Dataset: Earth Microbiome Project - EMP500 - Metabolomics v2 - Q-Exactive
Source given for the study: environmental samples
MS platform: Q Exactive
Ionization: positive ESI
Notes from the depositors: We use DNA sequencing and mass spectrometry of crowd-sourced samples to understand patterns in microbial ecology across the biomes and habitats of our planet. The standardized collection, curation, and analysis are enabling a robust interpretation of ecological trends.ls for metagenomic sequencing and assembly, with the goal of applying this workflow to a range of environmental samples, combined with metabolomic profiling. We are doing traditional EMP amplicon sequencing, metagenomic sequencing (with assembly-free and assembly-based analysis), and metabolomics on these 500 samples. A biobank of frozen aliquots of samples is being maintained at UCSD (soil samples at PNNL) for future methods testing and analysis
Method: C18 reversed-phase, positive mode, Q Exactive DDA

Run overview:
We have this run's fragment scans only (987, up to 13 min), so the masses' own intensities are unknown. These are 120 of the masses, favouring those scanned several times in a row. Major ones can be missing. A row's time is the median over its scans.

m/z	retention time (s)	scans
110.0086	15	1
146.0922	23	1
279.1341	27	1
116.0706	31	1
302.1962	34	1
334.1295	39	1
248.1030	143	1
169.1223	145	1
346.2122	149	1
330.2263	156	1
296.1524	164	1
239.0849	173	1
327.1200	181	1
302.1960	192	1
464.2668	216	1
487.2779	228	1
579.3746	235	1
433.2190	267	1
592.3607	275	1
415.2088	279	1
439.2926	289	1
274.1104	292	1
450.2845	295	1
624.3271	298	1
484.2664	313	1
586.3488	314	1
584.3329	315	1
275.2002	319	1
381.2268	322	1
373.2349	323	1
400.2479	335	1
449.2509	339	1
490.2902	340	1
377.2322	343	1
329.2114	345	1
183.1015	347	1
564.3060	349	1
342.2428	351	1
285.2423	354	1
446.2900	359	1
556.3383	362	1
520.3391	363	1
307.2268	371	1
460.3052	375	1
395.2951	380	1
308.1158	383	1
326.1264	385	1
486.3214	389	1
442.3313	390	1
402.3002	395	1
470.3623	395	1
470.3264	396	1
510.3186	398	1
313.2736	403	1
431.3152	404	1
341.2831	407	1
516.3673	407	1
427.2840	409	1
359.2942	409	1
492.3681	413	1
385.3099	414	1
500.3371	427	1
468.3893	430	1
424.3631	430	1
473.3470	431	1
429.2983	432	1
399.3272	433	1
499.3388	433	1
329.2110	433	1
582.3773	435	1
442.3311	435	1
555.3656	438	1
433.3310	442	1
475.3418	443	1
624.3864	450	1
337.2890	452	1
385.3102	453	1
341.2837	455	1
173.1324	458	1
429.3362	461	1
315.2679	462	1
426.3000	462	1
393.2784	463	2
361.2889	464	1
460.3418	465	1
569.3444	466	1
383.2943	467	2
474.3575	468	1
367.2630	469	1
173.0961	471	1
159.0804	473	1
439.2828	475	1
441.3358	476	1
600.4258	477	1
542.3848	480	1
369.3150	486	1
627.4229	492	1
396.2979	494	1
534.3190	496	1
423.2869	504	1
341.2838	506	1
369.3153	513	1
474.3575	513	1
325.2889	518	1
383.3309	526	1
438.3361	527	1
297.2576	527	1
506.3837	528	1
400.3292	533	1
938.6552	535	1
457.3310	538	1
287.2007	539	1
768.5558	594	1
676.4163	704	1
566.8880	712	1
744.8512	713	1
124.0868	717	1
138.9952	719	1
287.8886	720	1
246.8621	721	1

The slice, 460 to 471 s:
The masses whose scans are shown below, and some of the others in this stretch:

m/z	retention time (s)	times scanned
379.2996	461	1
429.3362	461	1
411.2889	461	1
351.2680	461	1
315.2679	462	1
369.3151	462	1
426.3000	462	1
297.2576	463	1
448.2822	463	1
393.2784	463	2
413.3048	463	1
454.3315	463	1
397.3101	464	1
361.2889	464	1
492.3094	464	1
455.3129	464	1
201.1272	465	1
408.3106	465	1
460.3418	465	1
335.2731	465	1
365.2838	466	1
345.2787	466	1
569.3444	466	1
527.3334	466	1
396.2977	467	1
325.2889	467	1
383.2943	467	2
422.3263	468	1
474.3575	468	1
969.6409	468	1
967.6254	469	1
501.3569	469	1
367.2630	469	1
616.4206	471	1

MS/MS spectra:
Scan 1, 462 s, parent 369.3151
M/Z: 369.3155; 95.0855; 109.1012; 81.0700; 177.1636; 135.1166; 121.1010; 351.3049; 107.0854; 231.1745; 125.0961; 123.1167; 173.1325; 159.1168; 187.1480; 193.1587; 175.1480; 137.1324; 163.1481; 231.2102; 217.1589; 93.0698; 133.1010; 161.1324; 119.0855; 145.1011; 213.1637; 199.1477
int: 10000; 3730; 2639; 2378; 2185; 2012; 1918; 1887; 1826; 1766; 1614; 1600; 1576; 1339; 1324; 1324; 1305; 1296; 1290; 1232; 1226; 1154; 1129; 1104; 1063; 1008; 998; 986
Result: Composition C26H41O+; not identified further. (p = 0.99).
Peak assignments:
  81.0700 = C6H9+
  93.0698 = C7H9+
  95.0855 = C7H11+
  107.0854 = C8H11+
  109.1012 = C8H13+
  119.0855 = C9H11+
  125.0961 = C8H13O+
  137.1324 = C10H17+
  145.1011 = C11H13+
  159.1168 = C12H15+
  161.1324 = C12H17+
  163.1481 = C12H19+
  173.1325 = C13H17+ (C13H24O lost)
  175.1480 = C13H19+ (C13H22O lost)
  177.1636 = C13H21+ (C13H20O lost)
  187.1480 = C14H19+ (C12H22O lost)
  193.1587 = C13H21O+ (C13H20 lost)
  199.1477 = C15H19+ (C11H22O lost)
  213.1637 = C16H21+ (C10H20O lost)
  217.1589 = C15H21O+ (C11H20 lost)
  231.1745 = C16H23O+ (C10H18 lost)
  231.2102 = C17H27+ (C9H14O lost)
  351.3049 = C26H39+ (H2O lost)
  369.3155 = C26H41O+ precursor

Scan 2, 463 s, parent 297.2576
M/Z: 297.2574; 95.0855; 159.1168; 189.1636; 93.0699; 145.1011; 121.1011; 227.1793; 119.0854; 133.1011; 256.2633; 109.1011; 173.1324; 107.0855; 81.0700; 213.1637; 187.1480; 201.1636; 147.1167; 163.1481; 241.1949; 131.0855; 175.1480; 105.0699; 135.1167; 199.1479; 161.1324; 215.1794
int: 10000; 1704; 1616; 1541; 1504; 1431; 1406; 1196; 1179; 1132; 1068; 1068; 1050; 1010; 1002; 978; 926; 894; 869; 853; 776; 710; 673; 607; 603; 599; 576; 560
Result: Composition C22H33+; not identified further. (p = 0.92).
Peak assignments:
  81.0700 = C6H9+
  93.0699 = C7H9+
  95.0855 = C7H11+
  105.0699 = C8H9+ (C14H24 lost)
  107.0855 = C8H11+ (C14H22 lost)
  109.1011 = C8H13+ (C14H20 lost)
  119.0854 = C9H11+ (C13H22 lost)
  131.0855 = C10H11+ (C12H22 lost)
  145.1011 = C11H13+ (C11H20 lost)
  147.1167 = C11H15+ (C11H18 lost)
  159.1168 = C12H15+ (C10H18 lost)
  161.1324 = C12H17+ (C10H16 lost)
  163.1481 = C12H19+ (C10H14 lost)
  173.1324 = C13H17+ (C9H16 lost)
  175.1480 = C13H19+ (C9H14 lost)
  187.1480 = C14H19+ (C8H14 lost)
  189.1636 = C14H21+ (C8H12 lost)
  199.1479 = C15H19+ (C7H14 lost)
  201.1636 = C15H21+ (C7H12 lost)
  213.1637 = C16H21+ (C6H12 lost)
  215.1794 = C16H23+ (C6H10 lost)
  227.1793 = C17H23+ (C5H10 lost)
  241.1949 = C18H25+ (C4H8 lost)
  297.2574 = C22H33+ precursor

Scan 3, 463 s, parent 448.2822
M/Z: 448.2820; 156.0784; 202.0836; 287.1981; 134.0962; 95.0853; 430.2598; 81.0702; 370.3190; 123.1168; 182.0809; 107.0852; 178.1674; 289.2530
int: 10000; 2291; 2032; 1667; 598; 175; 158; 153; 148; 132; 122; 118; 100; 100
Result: C27H39NNaO3+; most likely C27H39NO3 as [M+Na]+. No structure assigned. (p = 0.73).
Possible structures for C27H39NO3 [M+Na]+ (probability):
  Spongidepsin, C#CCCCC1CC(C)CCC(C)CC(C)C(=O)N(C)C(Cc2ccccc2)C(=O)O1 (0.26)
  something else (0.74)
Peak assignments:
  81.0702 = C6H9+
  95.0853 = C7H11+
  107.0852 = C8H11+
  134.0962 = C9H12N+
  156.0784 = C9H11NNa+
  182.0809 = C9H12NO3+
  202.0836 = C10H13NNaO2+
  287.1981 = C17H28NaO2+ (C10H11NO lost)
  289.2530 = C20H33O+ (C7H6NNaO2 lost)
  448.2820 = C27H39NNaO3+ precursor

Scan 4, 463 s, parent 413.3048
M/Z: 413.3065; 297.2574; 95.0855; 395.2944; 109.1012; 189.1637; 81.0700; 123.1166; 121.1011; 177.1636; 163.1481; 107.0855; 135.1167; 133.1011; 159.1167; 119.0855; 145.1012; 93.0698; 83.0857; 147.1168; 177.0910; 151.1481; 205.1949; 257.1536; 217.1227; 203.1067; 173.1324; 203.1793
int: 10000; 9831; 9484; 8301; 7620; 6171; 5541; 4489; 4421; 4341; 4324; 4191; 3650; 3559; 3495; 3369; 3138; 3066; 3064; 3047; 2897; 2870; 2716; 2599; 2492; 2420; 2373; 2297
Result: Level 3: related to the [M+H-2H2O]+ ion of Obeticholic acid, CCC1C(O)C2C3CCC(C(C)CCC(=O)O)C3(C)CCC2C2(C)CCC(O)CC12, with +CO (+27.9949 Da). Ion formula C27H41O3+. Treat the relationship as a lead only.
Peak assignments:
  81.0700 = C6H9+
  83.0857 = C6H11+
  93.0698 = C7H9+
  95.0855 = C7H11+
  107.0855 = C8H11+
  109.1012 = C8H13+
  119.0855 = C9H11+
  145.1012 = C11H13+
  147.1168 = C11H15+
  159.1167 = C12H15+
  163.1481 = C12H19+
  173.1324 = C13H17+
  177.0910 = C11H13O2+
  177.1636 = C13H21+
  189.1637 = C14H21+
  203.1067 = C13H15O2+
  203.1793 = C15H23+
  413.3065 = C27H41O3+ precursor

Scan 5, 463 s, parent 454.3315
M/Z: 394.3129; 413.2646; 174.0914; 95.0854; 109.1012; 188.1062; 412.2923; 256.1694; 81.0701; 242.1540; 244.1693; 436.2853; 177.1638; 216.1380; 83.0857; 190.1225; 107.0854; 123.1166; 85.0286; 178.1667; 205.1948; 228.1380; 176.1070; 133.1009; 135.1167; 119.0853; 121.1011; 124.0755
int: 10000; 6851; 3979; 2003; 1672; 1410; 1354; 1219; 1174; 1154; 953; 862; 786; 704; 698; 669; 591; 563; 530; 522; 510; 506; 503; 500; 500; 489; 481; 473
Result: Composition C29H44NO3+; not identified further.

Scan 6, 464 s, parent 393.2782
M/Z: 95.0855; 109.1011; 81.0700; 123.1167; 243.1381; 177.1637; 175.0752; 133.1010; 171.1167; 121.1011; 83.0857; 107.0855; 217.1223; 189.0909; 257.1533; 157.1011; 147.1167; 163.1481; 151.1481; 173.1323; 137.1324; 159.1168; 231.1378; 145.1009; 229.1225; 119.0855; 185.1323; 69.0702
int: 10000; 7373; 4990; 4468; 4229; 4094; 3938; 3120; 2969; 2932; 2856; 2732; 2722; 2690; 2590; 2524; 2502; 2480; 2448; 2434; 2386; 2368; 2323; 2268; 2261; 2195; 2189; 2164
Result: Composition C27H37O2+; not identified further. (p = 0.93).
Peak assignments:
  69.0702 = C5H9+
  81.0700 = C6H9+
  83.0857 = C6H11+
  95.0855 = C7H11+
  107.0855 = C8H11+
  109.1011 = C8H13+
  119.0855 = C9H11+
  137.1324 = C10H17+
  145.1009 = C11H13+
  147.1167 = C11H15+
  151.1481 = C11H19+
  157.1011 = C12H13+
  159.1168 = C12H15+
  163.1481 = C12H19+
  171.1167 = C13H15+
  173.1323 = C13H17+
  175.0752 = C11H11O2+
  177.1637 = C13H21+
  185.1323 = C14H17+
  189.0909 = C12H13O2+
  217.1223 = C14H17O2+ (C13H20 lost)
  229.1225 = C15H17O2+ (C12H20 lost)
  231.1378 = C15H19O2+ (C12H18 lost)
  243.1381 = C16H19O2+ (C11H18 lost)
  257.1533 = C17H21O2+ (C10H16 lost)

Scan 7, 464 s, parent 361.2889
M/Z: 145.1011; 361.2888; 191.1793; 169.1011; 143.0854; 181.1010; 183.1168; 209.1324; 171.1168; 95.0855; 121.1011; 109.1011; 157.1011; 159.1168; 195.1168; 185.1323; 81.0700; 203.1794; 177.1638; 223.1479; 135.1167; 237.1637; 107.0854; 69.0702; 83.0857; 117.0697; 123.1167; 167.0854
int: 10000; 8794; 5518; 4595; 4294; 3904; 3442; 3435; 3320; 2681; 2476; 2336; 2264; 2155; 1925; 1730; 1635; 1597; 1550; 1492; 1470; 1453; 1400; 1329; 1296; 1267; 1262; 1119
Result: Ion formula probably C27H37+. This scan alone may not settle the call. (p = 0.75).
Peak assignments:
  69.0702 = C5H9+
  81.0700 = C6H9+
  83.0857 = C6H11+
  95.0855 = C7H11+
  107.0854 = C8H11+
  109.1011 = C8H13+
  117.0697 = C9H9+
  143.0854 = C11H11+
  145.1011 = C11H13+
  157.1011 = C12H13+
  159.1168 = C12H15+
  167.0854 = C13H11+ (C14H26 lost)
  169.1011 = C13H13+ (C14H24 lost)
  171.1168 = C13H15+ (C14H22 lost)
  177.1638 = C13H21+ (C14H16 lost)
  181.1010 = C14H13+ (C13H24 lost)
  183.1168 = C14H15+ (C13H22 lost)
  185.1323 = C14H17+ (C13H20 lost)
  191.1793 = C14H23+ (C13H14 lost)
  195.1168 = C15H15+ (C12H22 lost)
  203.1794 = C15H23+ (C12H14 lost)
  209.1324 = C16H17+ (C11H20 lost)
  223.1479 = C17H19+ (C10H18 lost)
  237.1637 = C18H21+ (C9H16 lost)
  361.2888 = C27H37+ precursor

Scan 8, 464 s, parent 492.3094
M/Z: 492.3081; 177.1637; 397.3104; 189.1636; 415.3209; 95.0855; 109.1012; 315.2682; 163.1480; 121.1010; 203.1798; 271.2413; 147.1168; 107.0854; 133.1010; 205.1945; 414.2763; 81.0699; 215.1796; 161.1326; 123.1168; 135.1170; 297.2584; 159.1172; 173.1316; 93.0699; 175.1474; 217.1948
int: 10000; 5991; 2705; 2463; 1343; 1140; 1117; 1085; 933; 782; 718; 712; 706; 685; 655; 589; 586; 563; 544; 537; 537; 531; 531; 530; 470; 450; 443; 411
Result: Candidate ion formulas, none certain: C31H42NO4+, score 0.53; C24H47NO7P+, score 0.46. If right, neutral C31H41NO4, [M+H]+. Assuming C31H42NO4+: fragments: 315.2682 C22H35O+, 297.2584 C22H33+, 271.2413 C20H31+, 217.1948 C16H25+, 215.1796 C16H23+, 205.1945 C15H25+, 203.1798 C15H23+, 189.1636 C14H21+, 177.1637 C13H21+, 175.1474 C13H19+, 173.1316 C13H17+, 163.1480 C12H19+, 161.1326 C12H17+, 159.1172 C12H15+, 147.1168 C11H15+, 109.1012 C8H13+, 107.0854 C8H11+, 95.0855 C7H11+, 93.0699 C7H9+, 81.0699 C6H9+. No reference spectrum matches.

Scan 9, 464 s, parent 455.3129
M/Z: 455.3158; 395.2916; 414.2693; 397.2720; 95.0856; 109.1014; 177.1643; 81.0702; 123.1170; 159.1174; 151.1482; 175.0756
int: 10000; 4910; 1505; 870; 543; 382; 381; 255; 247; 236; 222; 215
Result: Ion formula probably C27H44NaO4+. (p = 0.86).
Peak assignments:
  81.0702 = C6H9+
  95.0856 = C7H11+
  109.1014 = C8H13+
  151.1482 = C11H19+
  159.1174 = C12H15+
  175.0756 = C11H11O2+
  177.1643 = C13H21+
  395.2916 = C25H40NaO2+ (C2H4O2 lost)
  397.2720 = C24H38NaO3+ (C3H6O lost)
  455.3158 = C27H44NaO4+ precursor

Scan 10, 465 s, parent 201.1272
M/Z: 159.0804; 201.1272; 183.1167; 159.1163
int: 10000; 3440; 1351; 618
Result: Composition C14H17O+; not identified further. (p = 0.99).
Peak assignments:
  159.0804 = C11H11O+ (C3H6 lost)
  159.1163 = C12H15+ (C2H2O lost)
  183.1167 = C14H15+ (H2O lost)
  201.1272 = C14H17O+ precursor

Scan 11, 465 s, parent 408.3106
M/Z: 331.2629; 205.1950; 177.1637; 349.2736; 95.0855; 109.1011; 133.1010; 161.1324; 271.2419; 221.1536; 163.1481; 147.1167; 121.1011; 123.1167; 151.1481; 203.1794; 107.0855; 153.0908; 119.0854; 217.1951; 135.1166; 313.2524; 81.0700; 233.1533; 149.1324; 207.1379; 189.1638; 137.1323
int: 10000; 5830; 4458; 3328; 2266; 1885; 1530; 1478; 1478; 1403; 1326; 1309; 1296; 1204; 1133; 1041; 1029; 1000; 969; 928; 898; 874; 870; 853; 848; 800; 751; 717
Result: C24H42NO4+; most likely C24H38O4 as [M+NH4]+. No structure assigned. (p = 0.97).
Peak assignments:
  81.0700 = C6H9+
  95.0855 = C7H11+
  107.0855 = C8H11+
  109.1011 = C8H13+
  119.0854 = C9H11+
  137.1323 = C10H17+
  147.1167 = C11H15+
  149.1324 = C11H17+
  151.1481 = C11H19+
  153.0908 = C9H13O2+
  161.1324 = C12H17+
  163.1481 = C12H19+
  177.1637 = C13H21+
  189.1638 = C14H21+
  203.1794 = C15H23+
  205.1950 = C15H25+
  207.1379 = C13H19O2+
  217.1951 = C16H25+ (C8H17NO4 lost)
  221.1536 = C14H21O2+ (C10H21NO2 lost)
  233.1533 = C15H21O2+ (C9H21NO2 lost)
  271.2419 = C20H31+ (C4H11NO4 lost)
  313.2524 = C22H33O+
  331.2629 = C22H35O2+ (C2H7NO2 lost)
  349.2736 = C22H37O3+ (C2H5NO lost)

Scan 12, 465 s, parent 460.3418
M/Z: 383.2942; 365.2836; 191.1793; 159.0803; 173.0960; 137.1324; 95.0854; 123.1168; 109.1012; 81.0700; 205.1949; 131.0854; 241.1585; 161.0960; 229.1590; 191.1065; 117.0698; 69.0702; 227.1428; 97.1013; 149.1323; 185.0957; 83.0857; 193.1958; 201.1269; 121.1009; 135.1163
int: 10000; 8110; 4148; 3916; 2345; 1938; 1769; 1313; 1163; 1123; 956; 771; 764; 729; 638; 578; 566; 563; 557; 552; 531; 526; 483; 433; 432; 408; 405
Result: Composition C28H46NO4+; not identified further. (p = 1.00).
Peak assignments:
  69.0702 = C5H9+
  81.0700 = C6H9+
  83.0857 = C6H11+
  95.0854 = C7H11+
  97.1013 = C7H13+
  109.1012 = C8H13+
  117.0698 = C9H9+
  131.0854 = C10H11+
  137.1324 = C10H17+
  149.1323 = C11H17+
  159.0803 = C11H11O+
  161.0960 = C11H13O+
  173.0960 = C12H13O+
  185.0957 = C13H13O+
  191.1065 = C12H15O2+
  191.1793 = C14H23+
  193.1958 = C14H25+
  201.1269 = C14H17O+
  205.1949 = C15H25+
  227.1428 = C16H19O+
  229.1590 = C16H21O+
  241.1585 = C17H21O+
  365.2836 = C26H37O+
  383.2942 = C26H39O2+ (C2H7NO2 lost)

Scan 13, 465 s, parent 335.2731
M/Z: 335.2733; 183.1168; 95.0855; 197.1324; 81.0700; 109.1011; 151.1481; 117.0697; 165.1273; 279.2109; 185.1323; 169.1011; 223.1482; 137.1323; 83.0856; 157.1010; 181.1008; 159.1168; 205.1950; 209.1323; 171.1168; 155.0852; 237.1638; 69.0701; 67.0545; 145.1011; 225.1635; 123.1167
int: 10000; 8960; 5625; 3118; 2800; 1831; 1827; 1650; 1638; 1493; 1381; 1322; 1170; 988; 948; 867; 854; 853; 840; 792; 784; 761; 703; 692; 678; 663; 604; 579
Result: Ion formula probably C25H35+. (p = 0.56).
Peak assignments:
  67.0545 = C5H7+
  69.0701 = C5H9+
  81.0700 = C6H9+
  83.0856 = C6H11+
  95.0855 = C7H11+
  109.1011 = C8H13+
  117.0697 = C9H9+
  137.1323 = C10H17+ (C15H18 lost)
  145.1011 = C11H13+ (C14H22 lost)
  151.1481 = C11H19+ (C14H16 lost)
  155.0852 = C12H11+ (C13H24 lost)
  157.1010 = C12H13+ (C13H22 lost)
  159.1168 = C12H15+ (C13H20 lost)
  169.1011 = C13H13+ (C12H22 lost)
  171.1168 = C13H15+ (C12H20 lost)
  181.1008 = C14H13+ (C11H22 lost)
  183.1168 = C14H15+ (C11H20 lost)
  185.1323 = C14H17+ (C11H18 lost)
  197.1324 = C15H17+ (C10H18 lost)
  205.1950 = C15H25+ (C10H10 lost)
  209.1323 = C16H17+ (C9H18 lost)
  223.1482 = C17H19+ (C8H16 lost)
  225.1635 = C17H21+ (C8H14 lost)
  237.1638 = C18H21+ (C7H14 lost)
  279.2109 = C21H27+ (C4H8 lost)
  335.2733 = C25H35+ precursor

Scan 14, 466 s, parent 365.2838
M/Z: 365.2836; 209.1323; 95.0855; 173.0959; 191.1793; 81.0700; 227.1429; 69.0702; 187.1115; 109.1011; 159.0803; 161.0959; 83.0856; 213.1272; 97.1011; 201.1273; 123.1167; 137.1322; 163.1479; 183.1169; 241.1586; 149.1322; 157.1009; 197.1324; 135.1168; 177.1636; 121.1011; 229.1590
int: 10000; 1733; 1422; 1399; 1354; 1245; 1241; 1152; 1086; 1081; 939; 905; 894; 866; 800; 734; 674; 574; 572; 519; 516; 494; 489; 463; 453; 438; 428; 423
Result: Ion formula probably C26H37O+. Possibly formed in the source. (p = 0.77).
Peak assignments:
  69.0702 = C5H9+
  81.0700 = C6H9+
  83.0856 = C6H11+
  95.0855 = C7H11+
  97.1011 = C7H13+
  109.1011 = C8H13+
  137.1322 = C10H17+
  149.1322 = C11H17+
  157.1009 = C12H13+
  159.0803 = C11H11O+
  161.0959 = C11H13O+
  163.1479 = C12H19+
  173.0959 = C12H13O+ (C14H24 lost)
  177.1636 = C13H21+ (C13H16O lost)
  183.1169 = C14H15+ (C12H22O lost)
  187.1115 = C13H15O+ (C13H22 lost)
  191.1793 = C14H23+ (C12H14O lost)
  197.1324 = C15H17+ (C11H20O lost)
  201.1273 = C14H17O+ (C12H20 lost)
  209.1323 = C16H17+ (C10H20O lost)
  213.1272 = C15H17O+ (C11H20 lost)
  227.1429 = C16H19O+ (C10H18 lost)
  229.1590 = C16H21O+ (C10H16 lost)
  241.1586 = C17H21O+ (C9H16 lost)
  365.2836 = C26H37O+ precursor

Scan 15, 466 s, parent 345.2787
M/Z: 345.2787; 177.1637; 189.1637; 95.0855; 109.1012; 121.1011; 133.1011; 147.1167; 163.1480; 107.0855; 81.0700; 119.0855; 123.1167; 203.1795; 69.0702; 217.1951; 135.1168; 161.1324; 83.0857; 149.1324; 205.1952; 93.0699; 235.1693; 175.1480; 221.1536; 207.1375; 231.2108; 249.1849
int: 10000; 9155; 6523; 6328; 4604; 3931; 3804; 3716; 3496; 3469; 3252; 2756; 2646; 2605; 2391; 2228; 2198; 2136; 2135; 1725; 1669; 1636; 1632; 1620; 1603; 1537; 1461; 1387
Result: Composition C23H37O2+; not identified further. (p = 0.99).
Peak assignments:
  69.0702 = C5H9+
  81.0700 = C6H9+
  83.0857 = C6H11+
  93.0699 = C7H9+
  95.0855 = C7H11+
  107.0855 = C8H11+
  109.1012 = C8H13+
  119.0855 = C9H11+
  147.1167 = C11H15+ (C12H22O2 lost)
  149.1324 = C11H17+ (C12H20O2 lost)
  161.1324 = C12H17+ (C11H20O2 lost)
  163.1480 = C12H19+ (C11H18O2 lost)
  175.1480 = C13H19+ (C10H18O2 lost)
  177.1637 = C13H21+ (C10H16O2 lost)
  189.1637 = C14H21+ (C9H16O2 lost)
  203.1795 = C15H23+ (C8H14O2 lost)
  205.1952 = C15H25+ (C8H12O2 lost)
  207.1375 = C13H19O2+ (C10H18 lost)
  217.1951 = C16H25+ (C7H12O2 lost)
  221.1536 = C14H21O2+ (C9H16 lost)
  231.2108 = C17H27+ (C6H10O2 lost)
  235.1693 = C15H23O2+ (C8H14 lost)
  249.1849 = C16H25O2+ (C7H12 lost)
  345.2787 = C23H37O2+ precursor

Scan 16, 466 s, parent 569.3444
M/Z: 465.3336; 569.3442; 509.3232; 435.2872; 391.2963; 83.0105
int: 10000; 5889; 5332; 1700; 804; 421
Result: C32H50NaO7+; most likely C32H50O7 as [M+Na]+. No structure assigned. (p = 0.99).
Peak assignments:
  83.0105 = C2H4NaO2+
  391.2963 = C26H40NaO+ (C6H10O6 lost)
  435.2872 = C27H40NaO3+ (C5H10O4 lost)
  465.3336 = C29H46NaO3+ (C3H4O4 lost)
  509.3232 = C30H46NaO5+ (C2H4O2 lost)
  569.3442 = C32H50NaO7+ precursor

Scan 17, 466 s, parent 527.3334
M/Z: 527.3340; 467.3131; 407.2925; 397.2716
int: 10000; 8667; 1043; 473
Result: C30H48NaO6+; most likely C30H48O6 as [M+Na]+. No structure assigned. (p = 0.99).
Possible structures for C30H48O6 [M+Na]+ (probability):
  CC(=O)OCCCC(C)C1CCC2C3CC(OC(C)=O)C4CC(OC(C)=O)CCC4(C)C3CCC12C (0.15)
  CCOC(=O)CCC(C)C1CCC2C3CC(OC(C)=O)C4CC(OC(C)=O)CCC4(C)C3CCC12C (0.12)
  CCOC(=O)CCC(C)C1CCC2C3C(OC(C)=O)CC4CC(OC(C)=O)CCC4(C)C3CCC12C (0.04)
  something else (0.69)
Peak assignments:
  397.2716 = C24H38NaO3+ (C6H10O3 lost)
  407.2925 = C26H40NaO2+ (C4H8O4 lost)
  467.3131 = C28H44NaO4+ (C2H4O2 lost)
  527.3340 = C30H48NaO6+ precursor

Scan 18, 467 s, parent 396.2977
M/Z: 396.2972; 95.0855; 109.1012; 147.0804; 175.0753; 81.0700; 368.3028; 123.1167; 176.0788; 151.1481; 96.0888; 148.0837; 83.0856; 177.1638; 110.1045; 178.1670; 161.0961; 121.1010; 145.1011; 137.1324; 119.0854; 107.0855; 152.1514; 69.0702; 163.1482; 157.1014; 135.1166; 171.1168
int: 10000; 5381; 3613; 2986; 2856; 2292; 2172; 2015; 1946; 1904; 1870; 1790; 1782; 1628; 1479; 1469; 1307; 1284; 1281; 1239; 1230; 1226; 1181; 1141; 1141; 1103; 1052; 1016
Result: Ion formula probably C27H39O2+. The selected precursor is its M+1 isotope peak. (p = 0.83)

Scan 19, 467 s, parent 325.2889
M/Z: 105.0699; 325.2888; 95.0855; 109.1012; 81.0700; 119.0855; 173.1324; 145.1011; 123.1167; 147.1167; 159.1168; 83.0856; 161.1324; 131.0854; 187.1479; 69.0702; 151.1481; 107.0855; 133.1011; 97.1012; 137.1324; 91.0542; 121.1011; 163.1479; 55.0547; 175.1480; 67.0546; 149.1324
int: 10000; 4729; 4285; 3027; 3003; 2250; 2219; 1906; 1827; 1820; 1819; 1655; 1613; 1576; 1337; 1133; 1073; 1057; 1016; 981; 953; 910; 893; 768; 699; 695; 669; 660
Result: Composition C24H37+; not identified further. (p = 0.94).
Peak assignments:
  55.0547 = C4H7+
  67.0546 = C5H7+
  69.0702 = C5H9+
  81.0700 = C6H9+
  83.0856 = C6H11+
  91.0542 = C7H7+
  95.0855 = C7H11+
  97.1012 = C7H13+
  105.0699 = C8H9+
  107.0855 = C8H11+
  109.1012 = C8H13+
  119.0855 = C9H11+
  131.0854 = C10H11+ (C14H26 lost)
  137.1324 = C10H17+ (C14H20 lost)
  145.1011 = C11H13+ (C13H24 lost)
  147.1167 = C11H15+ (C13H22 lost)
  149.1324 = C11H17+ (C13H20 lost)
  151.1481 = C11H19+ (C13H18 lost)
  159.1168 = C12H15+ (C12H22 lost)
  161.1324 = C12H17+ (C12H20 lost)
  163.1479 = C12H19+ (C12H18 lost)
  173.1324 = C13H17+ (C11H20 lost)
  175.1480 = C13H19+ (C11H18 lost)
  187.1479 = C14H19+ (C10H18 lost)
  325.2888 = C24H37+ precursor

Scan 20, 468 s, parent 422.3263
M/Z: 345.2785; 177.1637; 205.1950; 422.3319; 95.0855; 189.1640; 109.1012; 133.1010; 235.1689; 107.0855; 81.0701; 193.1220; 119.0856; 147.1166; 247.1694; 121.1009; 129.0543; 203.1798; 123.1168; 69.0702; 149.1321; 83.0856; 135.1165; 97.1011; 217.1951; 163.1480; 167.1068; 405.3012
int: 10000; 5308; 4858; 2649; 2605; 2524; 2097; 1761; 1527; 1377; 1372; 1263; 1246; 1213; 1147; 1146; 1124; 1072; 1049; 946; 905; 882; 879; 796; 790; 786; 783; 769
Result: Composition C25H44NO4+; not identified further. (p = 0.99).
Peak assignments:
  69.0702 = C5H9+
  81.0701 = C6H9+
  83.0856 = C6H11+
  95.0855 = C7H11+
  97.1011 = C7H13+
  107.0855 = C8H11+
  109.1012 = C8H13+
  119.0856 = C9H11+
  129.0543 = C6H9O3+
  147.1166 = C11H15+
  149.1321 = C11H17+
  163.1480 = C12H19+
  167.1068 = C10H15O2+
  177.1637 = C13H21+
  189.1640 = C14H21+
  193.1220 = C12H17O2+
  203.1798 = C15H23+
  205.1950 = C15H25+
  217.1951 = C16H25+
  235.1689 = C15H23O2+ (C10H21NO2 lost)
  247.1694 = C16H23O2+ (C9H21NO2 lost)
  345.2785 = C23H37O2+ (C2H7NO2 lost)

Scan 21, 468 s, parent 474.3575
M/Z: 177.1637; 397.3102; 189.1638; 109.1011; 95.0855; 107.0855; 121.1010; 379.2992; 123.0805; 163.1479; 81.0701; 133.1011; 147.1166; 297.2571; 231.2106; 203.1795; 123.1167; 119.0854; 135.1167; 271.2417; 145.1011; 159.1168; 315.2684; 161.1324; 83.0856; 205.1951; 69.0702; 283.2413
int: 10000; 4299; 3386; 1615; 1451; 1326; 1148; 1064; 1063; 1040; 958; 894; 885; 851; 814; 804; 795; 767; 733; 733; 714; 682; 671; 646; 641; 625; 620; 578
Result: Composition C29H48NO4+; not identified further. (p = 1.00).
Peak assignments:
  69.0702 = C5H9+
  81.0701 = C6H9+
  83.0856 = C6H11+
  95.0855 = C7H11+
  107.0855 = C8H11+
  109.1011 = C8H13+
  119.0854 = C9H11+
  123.0805 = C8H11O+
  145.1011 = C11H13+
  147.1166 = C11H15+
  159.1168 = C12H15+
  161.1324 = C12H17+
  163.1479 = C12H19+
  177.1637 = C13H21+
  189.1638 = C14H21+
  203.1795 = C15H23+
  205.1951 = C15H25+
  231.2106 = C17H27+
  271.2417 = C20H31+
  283.2413 = C21H31+ (C8H17NO4 lost)
  297.2571 = C22H33+ (C7H15NO4 lost)
  315.2684 = C22H35O+ (C7H13NO3 lost)
  379.2992 = C27H39O+
  397.3102 = C27H41O2+ (C2H7NO2 lost)

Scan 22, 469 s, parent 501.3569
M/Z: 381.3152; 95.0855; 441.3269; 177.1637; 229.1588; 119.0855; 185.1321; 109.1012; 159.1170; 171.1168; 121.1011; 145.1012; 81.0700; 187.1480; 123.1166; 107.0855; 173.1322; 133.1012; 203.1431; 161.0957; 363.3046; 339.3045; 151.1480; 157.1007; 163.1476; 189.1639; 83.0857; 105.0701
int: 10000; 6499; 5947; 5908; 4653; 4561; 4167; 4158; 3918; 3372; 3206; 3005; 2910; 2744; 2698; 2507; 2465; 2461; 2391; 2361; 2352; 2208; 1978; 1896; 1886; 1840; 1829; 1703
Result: Composition C31H49O5+; not identified further. (p = 1.00).
Peak assignments:
  81.0700 = C6H9+
  83.0857 = C6H11+
  95.0855 = C7H11+
  105.0701 = C8H9+
  107.0855 = C8H11+
  109.1012 = C8H13+
  119.0855 = C9H11+
  145.1012 = C11H13+
  151.1480 = C11H19+
  157.1007 = C12H13+
  159.1170 = C12H15+
  161.0957 = C11H13O+
  163.1476 = C12H19+
  171.1168 = C13H15+
  173.1322 = C13H17+
  177.1637 = C13H21+
  185.1321 = C14H17+
  187.1480 = C14H19+
  189.1639 = C14H21+
  203.1431 = C14H19O+
  229.1588 = C16H21O+
  339.3045 = C25H39+ (C6H10O5 lost)
  363.3046 = C27H39+ (C4H10O5 lost)
  381.3152 = C27H41O+ (C4H8O4 lost)

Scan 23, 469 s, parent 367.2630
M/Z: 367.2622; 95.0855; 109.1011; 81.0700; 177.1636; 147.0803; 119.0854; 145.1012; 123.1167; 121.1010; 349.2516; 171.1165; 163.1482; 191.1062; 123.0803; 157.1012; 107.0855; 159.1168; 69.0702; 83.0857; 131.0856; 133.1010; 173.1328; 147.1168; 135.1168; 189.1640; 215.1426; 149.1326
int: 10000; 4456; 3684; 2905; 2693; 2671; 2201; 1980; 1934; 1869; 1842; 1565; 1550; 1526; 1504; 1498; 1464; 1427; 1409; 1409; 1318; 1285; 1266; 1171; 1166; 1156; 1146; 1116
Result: Ion formula probably C25H35O2+. (p = 0.60).
Peak assignments:
  69.0702 = C5H9+
  81.0700 = C6H9+
  83.0857 = C6H11+
  95.0855 = C7H11+
  107.0855 = C8H11+
  109.1011 = C8H13+
  119.0854 = C9H11+
  123.0803 = C8H11O+
  131.0856 = C10H11+
  145.1012 = C11H13+
  147.0803 = C10H11O+
  147.1168 = C11H15+
  149.1326 = C11H17+
  157.1012 = C12H13+
  159.1168 = C12H15+
  163.1482 = C12H19+
  171.1165 = C13H15+ (C12H20O2 lost)
  173.1328 = C13H17+ (C12H18O2 lost)
  177.1636 = C13H21+ (C12H14O2 lost)
  189.1640 = C14H21+ (C11H14O2 lost)
  191.1062 = C12H15O2+ (C13H20 lost)
  215.1426 = C15H19O+ (C10H16O lost)
  349.2516 = C25H33O+ (H2O lost)
  367.2622 = C25H35O2+ precursor

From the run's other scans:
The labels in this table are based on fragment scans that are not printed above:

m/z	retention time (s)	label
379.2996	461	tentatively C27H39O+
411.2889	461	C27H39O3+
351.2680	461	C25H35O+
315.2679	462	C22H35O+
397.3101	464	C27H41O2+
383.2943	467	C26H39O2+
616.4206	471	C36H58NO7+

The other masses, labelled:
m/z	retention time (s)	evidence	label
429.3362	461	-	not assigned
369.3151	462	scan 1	C26H41O+
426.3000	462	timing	probably [M+H]+ of the molecule that gives 448.2822 (C27H39NO3)
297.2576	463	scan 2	C22H33+
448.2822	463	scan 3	probably C27H39NO3 [M+Na]+
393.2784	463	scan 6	C27H37O2+
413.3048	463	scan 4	C27H41O3+
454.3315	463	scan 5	probably C29H44NO3+
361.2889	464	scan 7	tentatively C27H37+
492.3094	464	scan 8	not assigned
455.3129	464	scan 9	tentatively C27H44NaO4+
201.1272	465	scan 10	C14H17O+
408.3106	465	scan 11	probably C24H38O4 [M+NH4]+
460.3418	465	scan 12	C28H46NO4+
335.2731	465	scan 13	tentatively C25H35+
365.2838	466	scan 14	tentatively C26H37O+
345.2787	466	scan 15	C23H37O2+
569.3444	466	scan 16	probably C32H50O7 [M+Na]+
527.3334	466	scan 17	probably C30H48O6 [M+Na]+
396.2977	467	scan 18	perhaps an isotope peak of C27H39O2+
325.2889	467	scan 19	C24H37+
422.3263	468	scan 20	C25H44NO4+
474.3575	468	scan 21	C29H48NO4+
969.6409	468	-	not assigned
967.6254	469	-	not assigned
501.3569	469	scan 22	C31H49O5+
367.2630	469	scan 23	tentatively C25H35O2+

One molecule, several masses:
- At 463 s, 2 masses probably come from one molecule, C27H39NO3: 448.2822 [M+Na]+ and 426.3000 [M+H]+.